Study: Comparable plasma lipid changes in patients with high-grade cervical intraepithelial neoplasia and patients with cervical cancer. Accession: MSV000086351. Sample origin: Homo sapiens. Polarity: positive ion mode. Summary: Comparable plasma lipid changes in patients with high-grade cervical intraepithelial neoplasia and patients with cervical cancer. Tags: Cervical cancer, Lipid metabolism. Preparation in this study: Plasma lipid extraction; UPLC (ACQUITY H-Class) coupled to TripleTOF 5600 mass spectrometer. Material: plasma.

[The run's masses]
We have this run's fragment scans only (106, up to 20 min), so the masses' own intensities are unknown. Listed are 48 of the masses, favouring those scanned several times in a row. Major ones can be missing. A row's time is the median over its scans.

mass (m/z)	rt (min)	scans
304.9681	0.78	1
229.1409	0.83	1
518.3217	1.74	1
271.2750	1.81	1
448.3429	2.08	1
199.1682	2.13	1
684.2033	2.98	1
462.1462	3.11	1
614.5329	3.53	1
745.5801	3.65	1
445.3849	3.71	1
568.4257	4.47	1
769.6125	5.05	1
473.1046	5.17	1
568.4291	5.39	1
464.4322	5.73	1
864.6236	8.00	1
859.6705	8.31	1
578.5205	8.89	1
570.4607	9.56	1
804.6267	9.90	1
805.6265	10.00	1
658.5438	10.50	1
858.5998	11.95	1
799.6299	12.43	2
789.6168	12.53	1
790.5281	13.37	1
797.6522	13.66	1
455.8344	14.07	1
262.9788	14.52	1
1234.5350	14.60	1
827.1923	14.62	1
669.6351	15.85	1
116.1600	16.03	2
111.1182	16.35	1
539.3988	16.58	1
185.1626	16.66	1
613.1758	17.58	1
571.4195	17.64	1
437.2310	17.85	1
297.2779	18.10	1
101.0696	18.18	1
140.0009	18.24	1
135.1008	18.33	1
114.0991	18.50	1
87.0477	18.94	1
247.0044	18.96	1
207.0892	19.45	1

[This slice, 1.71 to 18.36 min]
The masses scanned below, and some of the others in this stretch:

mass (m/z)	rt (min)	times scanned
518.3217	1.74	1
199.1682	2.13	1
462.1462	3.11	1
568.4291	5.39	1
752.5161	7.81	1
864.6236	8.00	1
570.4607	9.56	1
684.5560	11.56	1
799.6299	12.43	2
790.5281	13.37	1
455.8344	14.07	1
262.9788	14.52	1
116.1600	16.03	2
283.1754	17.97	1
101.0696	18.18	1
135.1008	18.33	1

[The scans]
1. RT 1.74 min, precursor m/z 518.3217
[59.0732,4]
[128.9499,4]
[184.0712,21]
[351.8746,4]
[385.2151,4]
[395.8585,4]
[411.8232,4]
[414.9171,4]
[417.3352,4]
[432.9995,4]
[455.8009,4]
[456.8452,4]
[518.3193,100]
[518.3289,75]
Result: Ion formula probably C26H49NO7P+. This scan alone may not settle the call. Confidence 0.81.
Assigned peaks:
  518.3289: C26H49NO7P+ precursor
  518.3193: C26H49NO7P+ precursor
  385.2151: C20H34O5P+

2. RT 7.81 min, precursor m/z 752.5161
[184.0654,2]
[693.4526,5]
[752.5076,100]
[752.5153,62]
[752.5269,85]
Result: A weak lead: PC 32:2, C40H76NO8P, [M+Na]+. This ion alone may not settle the call. Confidence 0.70.
Assigned peaks:
  752.5269: C40H76NNaO8P+ precursor
  752.5153: C40H76NNaO8P+ precursor
  693.4526: C37H67NaO8P+ (C3H9N lost)

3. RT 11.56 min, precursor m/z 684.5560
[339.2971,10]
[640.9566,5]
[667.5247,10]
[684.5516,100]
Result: Reads as inorganic or metal-containing ion. Confidence 0.65.

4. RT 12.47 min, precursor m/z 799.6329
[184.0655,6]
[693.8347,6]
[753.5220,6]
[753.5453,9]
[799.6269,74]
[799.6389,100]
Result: Ion formula probably C45H88N2O7P+. This ion alone may not settle the call.

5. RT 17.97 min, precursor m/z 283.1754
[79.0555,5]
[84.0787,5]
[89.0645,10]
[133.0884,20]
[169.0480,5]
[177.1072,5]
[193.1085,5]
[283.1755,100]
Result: Tentatively Hexaethylene glycol, OCCOCCOCCOCCOCCOCCO (C12H26O7, [M+H]+).

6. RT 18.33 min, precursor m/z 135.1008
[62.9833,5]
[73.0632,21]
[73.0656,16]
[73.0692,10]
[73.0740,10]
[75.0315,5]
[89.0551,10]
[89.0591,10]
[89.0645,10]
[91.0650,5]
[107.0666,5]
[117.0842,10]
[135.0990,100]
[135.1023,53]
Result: Ion formula probably C6H15O3+.

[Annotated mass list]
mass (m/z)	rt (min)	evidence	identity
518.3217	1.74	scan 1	tentatively C26H49NO7P+
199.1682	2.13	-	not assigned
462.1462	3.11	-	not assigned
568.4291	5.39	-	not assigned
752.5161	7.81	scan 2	tentatively PC 32:2, C40H76NO8P [M+Na]+
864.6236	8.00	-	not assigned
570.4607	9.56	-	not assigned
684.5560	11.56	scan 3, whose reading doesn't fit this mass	not assigned
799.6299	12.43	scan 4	tentatively C45H88N2O7P+
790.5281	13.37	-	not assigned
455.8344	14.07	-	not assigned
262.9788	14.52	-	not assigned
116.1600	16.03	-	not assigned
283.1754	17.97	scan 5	tentatively Hexaethylene glycol, C12H26O7 [M+H]+, usually a lab contaminant
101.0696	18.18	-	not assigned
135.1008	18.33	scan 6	tentatively C6H15O3+